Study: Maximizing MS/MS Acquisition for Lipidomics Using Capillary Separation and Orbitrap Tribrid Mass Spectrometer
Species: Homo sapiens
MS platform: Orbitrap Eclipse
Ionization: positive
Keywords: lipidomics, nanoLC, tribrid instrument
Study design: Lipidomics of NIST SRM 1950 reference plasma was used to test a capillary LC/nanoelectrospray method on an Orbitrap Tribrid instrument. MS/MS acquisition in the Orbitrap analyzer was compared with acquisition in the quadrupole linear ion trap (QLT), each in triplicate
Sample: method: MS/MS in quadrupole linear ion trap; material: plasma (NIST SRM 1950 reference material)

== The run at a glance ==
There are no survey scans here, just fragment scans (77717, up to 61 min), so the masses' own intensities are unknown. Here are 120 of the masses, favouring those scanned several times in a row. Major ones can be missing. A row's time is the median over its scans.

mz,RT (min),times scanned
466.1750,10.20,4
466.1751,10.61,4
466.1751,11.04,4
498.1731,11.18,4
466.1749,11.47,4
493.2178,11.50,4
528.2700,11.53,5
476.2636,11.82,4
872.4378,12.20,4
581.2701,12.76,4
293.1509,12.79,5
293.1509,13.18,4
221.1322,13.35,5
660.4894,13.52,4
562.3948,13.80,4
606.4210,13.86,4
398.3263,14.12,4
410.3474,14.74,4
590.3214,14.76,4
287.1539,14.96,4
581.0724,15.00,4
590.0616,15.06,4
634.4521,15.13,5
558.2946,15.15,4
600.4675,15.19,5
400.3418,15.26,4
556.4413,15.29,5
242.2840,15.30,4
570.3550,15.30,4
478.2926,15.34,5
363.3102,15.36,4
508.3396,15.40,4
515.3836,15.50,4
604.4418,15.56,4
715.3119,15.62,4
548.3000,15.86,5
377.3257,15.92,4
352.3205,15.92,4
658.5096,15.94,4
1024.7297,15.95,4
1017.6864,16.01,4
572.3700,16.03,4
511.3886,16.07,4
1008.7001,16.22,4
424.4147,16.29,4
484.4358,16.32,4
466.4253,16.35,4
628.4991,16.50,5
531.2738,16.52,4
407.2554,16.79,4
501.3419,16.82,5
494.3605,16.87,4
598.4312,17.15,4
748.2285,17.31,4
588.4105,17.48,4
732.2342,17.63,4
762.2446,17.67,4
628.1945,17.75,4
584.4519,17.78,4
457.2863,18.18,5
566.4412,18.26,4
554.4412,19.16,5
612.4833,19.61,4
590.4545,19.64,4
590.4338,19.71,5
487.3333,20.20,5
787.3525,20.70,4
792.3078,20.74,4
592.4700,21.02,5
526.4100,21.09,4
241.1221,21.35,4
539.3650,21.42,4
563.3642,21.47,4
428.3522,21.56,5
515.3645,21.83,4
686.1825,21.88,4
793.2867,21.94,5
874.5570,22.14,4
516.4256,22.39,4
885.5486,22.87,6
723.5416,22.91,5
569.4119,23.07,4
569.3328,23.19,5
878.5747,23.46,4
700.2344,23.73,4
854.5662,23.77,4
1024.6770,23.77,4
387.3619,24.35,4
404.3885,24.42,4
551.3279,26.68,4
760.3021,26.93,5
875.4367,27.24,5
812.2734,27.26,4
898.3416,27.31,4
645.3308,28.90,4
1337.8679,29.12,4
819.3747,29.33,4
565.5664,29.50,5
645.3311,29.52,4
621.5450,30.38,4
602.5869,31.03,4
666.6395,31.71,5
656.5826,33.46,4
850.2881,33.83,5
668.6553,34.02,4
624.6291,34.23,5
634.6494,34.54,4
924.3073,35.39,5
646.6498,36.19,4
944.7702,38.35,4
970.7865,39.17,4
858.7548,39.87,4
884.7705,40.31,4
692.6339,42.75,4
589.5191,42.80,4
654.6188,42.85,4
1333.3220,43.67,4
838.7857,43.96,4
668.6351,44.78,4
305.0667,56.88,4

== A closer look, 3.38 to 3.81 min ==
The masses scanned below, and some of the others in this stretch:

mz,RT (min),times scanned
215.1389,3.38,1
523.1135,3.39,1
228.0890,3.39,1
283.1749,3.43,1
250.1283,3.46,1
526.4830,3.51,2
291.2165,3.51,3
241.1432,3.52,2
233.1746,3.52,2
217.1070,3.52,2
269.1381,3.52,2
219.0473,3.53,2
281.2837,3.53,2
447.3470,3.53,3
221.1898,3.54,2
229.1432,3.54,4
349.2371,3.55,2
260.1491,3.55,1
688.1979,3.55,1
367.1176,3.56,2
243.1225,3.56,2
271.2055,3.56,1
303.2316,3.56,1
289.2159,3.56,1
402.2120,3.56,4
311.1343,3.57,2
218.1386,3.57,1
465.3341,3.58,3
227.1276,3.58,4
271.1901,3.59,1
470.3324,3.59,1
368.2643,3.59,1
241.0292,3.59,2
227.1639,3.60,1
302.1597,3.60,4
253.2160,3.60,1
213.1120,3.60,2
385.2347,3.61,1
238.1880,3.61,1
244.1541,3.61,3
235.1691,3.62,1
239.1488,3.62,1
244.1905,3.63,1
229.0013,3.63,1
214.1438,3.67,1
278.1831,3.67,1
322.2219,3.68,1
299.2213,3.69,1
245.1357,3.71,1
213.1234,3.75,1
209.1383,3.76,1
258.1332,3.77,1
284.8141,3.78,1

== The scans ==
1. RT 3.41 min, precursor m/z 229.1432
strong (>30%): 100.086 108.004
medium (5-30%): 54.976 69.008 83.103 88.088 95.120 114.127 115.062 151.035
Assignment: Best ion formula, uncertain: C12H21O4+. This ion alone may not settle the call. Some main peaks are unassigned, so the spectrum may be mixed.

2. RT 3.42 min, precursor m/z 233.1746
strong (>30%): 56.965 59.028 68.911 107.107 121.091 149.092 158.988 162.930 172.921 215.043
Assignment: No confident match or formula.

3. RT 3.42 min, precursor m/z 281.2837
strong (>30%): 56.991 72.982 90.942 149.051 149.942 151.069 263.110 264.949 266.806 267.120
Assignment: Not annotated.

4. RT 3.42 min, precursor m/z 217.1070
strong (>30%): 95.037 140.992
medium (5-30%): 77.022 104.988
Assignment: Best ion formula, uncertain: C10H17O5+. This ion alone may not settle the call. Some main peaks are unassigned, so the spectrum may be mixed.

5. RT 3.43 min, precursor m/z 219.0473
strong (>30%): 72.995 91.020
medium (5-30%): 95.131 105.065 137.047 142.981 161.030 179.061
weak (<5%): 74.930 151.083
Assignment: Best ion formula, uncertain: C12H11O2S+. This ion alone may not settle the call. Some main peaks are unassigned, so the spectrum may be mixed.

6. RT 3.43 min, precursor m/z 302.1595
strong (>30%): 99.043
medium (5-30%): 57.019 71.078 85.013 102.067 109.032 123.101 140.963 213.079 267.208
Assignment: Likely formula C14H20O6 ([M+NH4]+, ion C14H24NO6+). This scan alone may not settle the call. Confidence 0.90.
Fragment ions:
99.043 = C5H7O2+

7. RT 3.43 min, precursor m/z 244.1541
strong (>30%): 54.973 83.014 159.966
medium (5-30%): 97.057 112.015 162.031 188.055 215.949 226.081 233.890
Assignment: The ion is C12H22NO4+. This scan alone may not settle the call. Some main peaks are unassigned, so the spectrum may be mixed.

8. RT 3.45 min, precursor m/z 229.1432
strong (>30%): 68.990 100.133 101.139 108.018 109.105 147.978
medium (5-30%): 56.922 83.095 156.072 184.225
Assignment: Best ion formula, uncertain: C12H21O4+. This ion alone may not settle the call. Some main peaks are unassigned, so the spectrum may be mixed.

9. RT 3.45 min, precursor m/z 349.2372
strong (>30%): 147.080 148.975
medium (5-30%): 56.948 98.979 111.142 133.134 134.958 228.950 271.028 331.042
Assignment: The ion is C21H33O4+.

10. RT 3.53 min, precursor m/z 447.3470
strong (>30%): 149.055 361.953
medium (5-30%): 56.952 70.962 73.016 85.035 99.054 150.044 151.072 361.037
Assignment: Best ion formula, uncertain: C28H47O4+. Some main peaks are unassigned, so the spectrum may be mixed.

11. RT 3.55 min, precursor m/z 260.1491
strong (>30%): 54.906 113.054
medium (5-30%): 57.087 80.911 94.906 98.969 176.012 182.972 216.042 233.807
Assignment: Best ion formula, uncertain: C12H22NO5+. Some main peaks are unassigned, so the spectrum may be mixed.

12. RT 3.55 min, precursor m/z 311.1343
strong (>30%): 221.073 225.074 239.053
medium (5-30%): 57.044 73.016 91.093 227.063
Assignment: Likely siloxane background ion. This scan alone may not settle the call. Confidence 0.93.

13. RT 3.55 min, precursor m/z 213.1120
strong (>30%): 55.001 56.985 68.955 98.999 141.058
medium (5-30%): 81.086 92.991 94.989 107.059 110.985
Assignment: No annotation.

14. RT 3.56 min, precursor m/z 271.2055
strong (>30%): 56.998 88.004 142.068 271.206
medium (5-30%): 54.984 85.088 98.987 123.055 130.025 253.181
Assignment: Unassigned.

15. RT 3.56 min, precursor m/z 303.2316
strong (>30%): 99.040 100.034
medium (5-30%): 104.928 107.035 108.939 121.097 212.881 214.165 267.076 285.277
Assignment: Best ion formula, uncertain: C20H31O2+. Some main peaks are unassigned, so the spectrum may be mixed.

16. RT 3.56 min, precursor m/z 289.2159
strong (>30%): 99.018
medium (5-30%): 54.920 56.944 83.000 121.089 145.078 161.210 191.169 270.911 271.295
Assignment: No confident match or formula.

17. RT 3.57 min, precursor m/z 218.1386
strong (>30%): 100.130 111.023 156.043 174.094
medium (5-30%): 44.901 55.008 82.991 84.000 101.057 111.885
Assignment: Best ion formula, uncertain: C10H20NO4+. Some main peaks are unassigned, so the spectrum may be mixed.

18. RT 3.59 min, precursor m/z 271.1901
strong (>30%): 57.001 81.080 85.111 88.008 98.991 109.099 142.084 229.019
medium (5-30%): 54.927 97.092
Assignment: No annotation.

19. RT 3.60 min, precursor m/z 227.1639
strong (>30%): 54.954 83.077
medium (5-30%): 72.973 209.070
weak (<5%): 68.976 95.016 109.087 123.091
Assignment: The ion is C13H23O3+. This scan alone may not settle the call. Some main peaks are unassigned, so the spectrum may be mixed.

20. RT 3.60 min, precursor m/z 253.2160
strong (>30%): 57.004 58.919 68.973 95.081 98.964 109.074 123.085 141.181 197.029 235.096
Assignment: Best ion formula, uncertain: C16H29O2+. Some main peaks are unassigned, so the spectrum may be mixed.

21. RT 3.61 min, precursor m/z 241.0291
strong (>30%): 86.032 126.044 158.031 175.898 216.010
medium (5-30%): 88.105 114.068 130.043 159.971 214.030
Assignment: Best ion formula, uncertain: C12H10NaO2S+. This ion alone may not settle the call. Some main peaks are unassigned, so the spectrum may be mixed.

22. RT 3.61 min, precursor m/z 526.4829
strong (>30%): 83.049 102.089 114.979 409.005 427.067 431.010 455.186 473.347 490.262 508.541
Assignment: Best ion formula, uncertain: C32H64NO4+. Some main peaks are unassigned, so the spectrum may be mixed.

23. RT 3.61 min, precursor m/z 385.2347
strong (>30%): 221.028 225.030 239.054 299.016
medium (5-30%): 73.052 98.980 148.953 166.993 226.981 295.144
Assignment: Best ion formula, uncertain: C22H34NaO4+. This ion alone may not settle the call. Some main peaks are unassigned, so the spectrum may be mixed.

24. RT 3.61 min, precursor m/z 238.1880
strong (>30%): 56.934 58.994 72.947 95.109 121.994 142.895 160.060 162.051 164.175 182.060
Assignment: Unknown.

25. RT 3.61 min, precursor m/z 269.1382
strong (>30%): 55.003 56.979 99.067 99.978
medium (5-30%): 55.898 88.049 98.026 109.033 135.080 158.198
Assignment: Best ion formula, uncertain: C14H21O5+. This spectrum alone may not be enough to confirm it. Some main peaks are unassigned, so the spectrum may be mixed.

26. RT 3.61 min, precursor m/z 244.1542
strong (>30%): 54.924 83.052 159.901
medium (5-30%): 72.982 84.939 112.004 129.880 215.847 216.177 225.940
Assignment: Best ion formula, uncertain: C12H22NO4+. Some main peaks are unassigned, so the spectrum may be mixed.

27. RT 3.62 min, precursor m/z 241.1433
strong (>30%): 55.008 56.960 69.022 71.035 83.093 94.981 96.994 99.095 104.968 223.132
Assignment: Precursor loses H2O to 223.132.

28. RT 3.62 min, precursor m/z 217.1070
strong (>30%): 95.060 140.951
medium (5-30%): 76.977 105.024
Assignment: Best ion formula, uncertain: C10H17O5+. This ion alone may not settle the call. Some main peaks are unassigned, so the spectrum may be mixed.

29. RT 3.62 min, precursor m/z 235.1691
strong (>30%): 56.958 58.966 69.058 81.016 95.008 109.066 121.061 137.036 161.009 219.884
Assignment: Best ion formula, uncertain: C15H23O2+. Some main peaks are unassigned, so the spectrum may be mixed.

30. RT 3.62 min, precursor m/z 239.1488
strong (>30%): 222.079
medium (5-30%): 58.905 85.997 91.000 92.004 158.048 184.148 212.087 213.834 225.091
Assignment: No confident match or formula.

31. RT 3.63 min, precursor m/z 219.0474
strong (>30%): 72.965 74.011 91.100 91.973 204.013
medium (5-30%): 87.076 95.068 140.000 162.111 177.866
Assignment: Best ion formula, uncertain: C12H11O2S+. This ion alone may not settle the call. Some main peaks are unassigned, so the spectrum may be mixed.

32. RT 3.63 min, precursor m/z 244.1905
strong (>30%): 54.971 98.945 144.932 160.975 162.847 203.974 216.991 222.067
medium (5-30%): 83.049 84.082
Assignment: Best ion formula, uncertain: C13H26NO3+. Some main peaks are unassigned, so the spectrum may be mixed.

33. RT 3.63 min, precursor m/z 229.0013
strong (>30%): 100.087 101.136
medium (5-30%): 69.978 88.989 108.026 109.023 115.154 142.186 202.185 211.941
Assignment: Not annotated.

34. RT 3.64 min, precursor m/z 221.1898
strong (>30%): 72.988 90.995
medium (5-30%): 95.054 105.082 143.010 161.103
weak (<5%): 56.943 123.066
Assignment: Best ion formula, uncertain: C15H25O+. This scan alone may not settle the call. Some main peaks are unassigned, so the spectrum may be mixed.

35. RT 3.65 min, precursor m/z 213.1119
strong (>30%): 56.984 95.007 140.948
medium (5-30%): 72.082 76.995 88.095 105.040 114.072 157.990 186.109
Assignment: Best ion formula, uncertain: C11H17O4+. This ion alone may not settle the call. Some main peaks are unassigned, so the spectrum may be mixed.

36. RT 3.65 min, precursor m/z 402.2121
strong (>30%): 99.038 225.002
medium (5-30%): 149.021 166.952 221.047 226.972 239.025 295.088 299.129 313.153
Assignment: Likely siloxane background ion. This scan alone may not settle the call. Confidence 0.93.

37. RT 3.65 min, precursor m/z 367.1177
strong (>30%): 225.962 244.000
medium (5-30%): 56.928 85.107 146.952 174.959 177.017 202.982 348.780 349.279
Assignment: Best ion formula, uncertain: C21H19O6+.

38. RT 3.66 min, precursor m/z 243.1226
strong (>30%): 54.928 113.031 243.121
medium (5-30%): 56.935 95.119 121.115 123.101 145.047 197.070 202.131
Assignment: Best ion formula, uncertain: C12H19O5+. This ion alone may not settle the call. Some main peaks are unassigned, so the spectrum may be mixed.

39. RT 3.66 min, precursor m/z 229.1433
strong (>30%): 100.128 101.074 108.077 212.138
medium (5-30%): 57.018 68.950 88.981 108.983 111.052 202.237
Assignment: Best ion formula, uncertain: C12H21O4+. This ion alone may not settle the call. Some main peaks are unassigned, so the spectrum may be mixed.

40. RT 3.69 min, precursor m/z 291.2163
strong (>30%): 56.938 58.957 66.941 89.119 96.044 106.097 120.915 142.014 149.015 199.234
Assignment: No annotation.

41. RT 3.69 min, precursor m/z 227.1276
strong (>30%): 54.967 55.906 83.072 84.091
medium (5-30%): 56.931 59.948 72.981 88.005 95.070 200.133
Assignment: The ion is C12H19O4+. This scan alone may not settle the call. Some main peaks are unassigned, so the spectrum may be mixed.

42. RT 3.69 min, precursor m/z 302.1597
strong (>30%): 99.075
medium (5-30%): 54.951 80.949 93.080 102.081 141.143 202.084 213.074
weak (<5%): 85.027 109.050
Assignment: The ion is C14H24NO6+. This scan alone may not settle the call. Some main peaks are unassigned, so the spectrum may be mixed.

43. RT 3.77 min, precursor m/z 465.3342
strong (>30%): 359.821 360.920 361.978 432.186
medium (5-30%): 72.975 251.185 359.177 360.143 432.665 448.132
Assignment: Best ion formula, uncertain: C26H50KO4+. This ion alone may not settle the call. Some main peaks are unassigned, so the spectrum may be mixed.

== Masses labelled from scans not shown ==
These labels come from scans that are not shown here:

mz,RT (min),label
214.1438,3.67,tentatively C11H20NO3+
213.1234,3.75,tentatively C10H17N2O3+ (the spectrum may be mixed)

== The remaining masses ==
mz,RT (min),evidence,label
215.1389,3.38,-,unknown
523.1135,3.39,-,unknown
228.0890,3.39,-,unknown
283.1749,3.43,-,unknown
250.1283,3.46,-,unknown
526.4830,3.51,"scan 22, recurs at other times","tentatively C32H64NO4+ (the spectrum may be mixed) (perhaps background, or a peak's tail)"
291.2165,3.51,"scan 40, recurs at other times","unknown (perhaps background, or a peak's tail)"
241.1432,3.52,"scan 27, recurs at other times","unknown (perhaps background, or a peak's tail)"
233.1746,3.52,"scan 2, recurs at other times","unknown (perhaps background, or a peak's tail)"
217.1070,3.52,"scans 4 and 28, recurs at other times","tentatively C10H17O5+ (the spectrum may be mixed) (perhaps background, or a peak's tail)"
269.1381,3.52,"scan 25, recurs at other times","tentatively C14H21O5+ (the spectrum may be mixed) (perhaps background, or a peak's tail)"
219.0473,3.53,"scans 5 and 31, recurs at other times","tentatively C12H11O2S+ (the spectrum may be mixed) (perhaps background, or a peak's tail)"
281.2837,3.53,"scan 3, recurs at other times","unknown (perhaps background, or a peak's tail)"
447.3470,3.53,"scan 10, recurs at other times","tentatively C28H47O4+ (the spectrum may be mixed) (perhaps background, or a peak's tail)"
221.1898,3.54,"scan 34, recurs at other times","tentatively C15H25O+ (the spectrum may be mixed) (perhaps background, or a peak's tail)"
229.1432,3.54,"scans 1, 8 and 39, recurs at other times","tentatively C12H21O4+ (the spectrum may be mixed) (perhaps background, or a peak's tail)"
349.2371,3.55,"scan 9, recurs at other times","probably C21H33O4+ (perhaps background, or a peak's tail)"
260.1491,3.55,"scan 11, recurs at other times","tentatively C12H22NO5+ (the spectrum may be mixed) (perhaps background, or a peak's tail)"
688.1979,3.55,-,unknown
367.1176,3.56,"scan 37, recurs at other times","tentatively C21H19O6+ (perhaps background, or a peak's tail)"
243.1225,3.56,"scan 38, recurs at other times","tentatively C12H19O5+ (the spectrum may be mixed) (perhaps background, or a peak's tail)"
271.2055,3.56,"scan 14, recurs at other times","unknown (perhaps background, or a peak's tail)"
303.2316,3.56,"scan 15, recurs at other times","tentatively C20H31O2+ (the spectrum may be mixed) (perhaps background, or a peak's tail)"
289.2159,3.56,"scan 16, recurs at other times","unknown (perhaps background, or a peak's tail)"
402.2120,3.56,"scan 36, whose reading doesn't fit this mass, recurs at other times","unknown (perhaps background, or a peak's tail)"
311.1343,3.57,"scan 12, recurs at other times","probably a siloxane background ion (perhaps background, or a peak's tail)"
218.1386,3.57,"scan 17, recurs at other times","tentatively C10H20NO4+ (the spectrum may be mixed) (perhaps background, or a peak's tail)"
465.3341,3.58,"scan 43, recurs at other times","tentatively C26H50KO4+ (the spectrum may be mixed) (perhaps background, or a peak's tail)"
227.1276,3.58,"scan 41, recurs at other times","probably C12H19O4+ (the spectrum may be mixed) (perhaps background, or a peak's tail)"
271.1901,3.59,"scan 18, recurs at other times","unknown (perhaps background, or a peak's tail)"
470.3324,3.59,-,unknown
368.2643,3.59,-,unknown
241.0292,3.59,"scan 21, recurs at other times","tentatively C12H10NaO2S+ (the spectrum may be mixed) (perhaps background, or a peak's tail)"
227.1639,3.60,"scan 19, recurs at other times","probably C13H23O3+ (the spectrum may be mixed) (perhaps background, or a peak's tail)"
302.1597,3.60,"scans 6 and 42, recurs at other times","probably C14H20O6 [M+NH4]+ (perhaps background, or a peak's tail)"
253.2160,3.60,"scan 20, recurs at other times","tentatively C16H29O2+ (the spectrum may be mixed) (perhaps background, or a peak's tail)"
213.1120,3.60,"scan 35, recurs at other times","tentatively C11H17O4+ (the spectrum may be mixed) (perhaps background, or a peak's tail)"
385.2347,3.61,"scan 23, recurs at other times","tentatively C22H34NaO4+ (the spectrum may be mixed) (perhaps background, or a peak's tail)"
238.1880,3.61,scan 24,unknown
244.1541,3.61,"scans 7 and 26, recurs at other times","probably C12H22NO4+ (the spectrum may be mixed) (perhaps background, or a peak's tail)"
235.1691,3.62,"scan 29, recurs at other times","tentatively C15H23O2+ (the spectrum may be mixed) (perhaps background, or a peak's tail)"
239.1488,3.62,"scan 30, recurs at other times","unknown (perhaps background, or a peak's tail)"
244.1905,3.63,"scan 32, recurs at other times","tentatively C13H26NO3+ (the spectrum may be mixed) (perhaps background, or a peak's tail)"
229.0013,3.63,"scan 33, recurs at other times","unknown (perhaps background, or a peak's tail)"
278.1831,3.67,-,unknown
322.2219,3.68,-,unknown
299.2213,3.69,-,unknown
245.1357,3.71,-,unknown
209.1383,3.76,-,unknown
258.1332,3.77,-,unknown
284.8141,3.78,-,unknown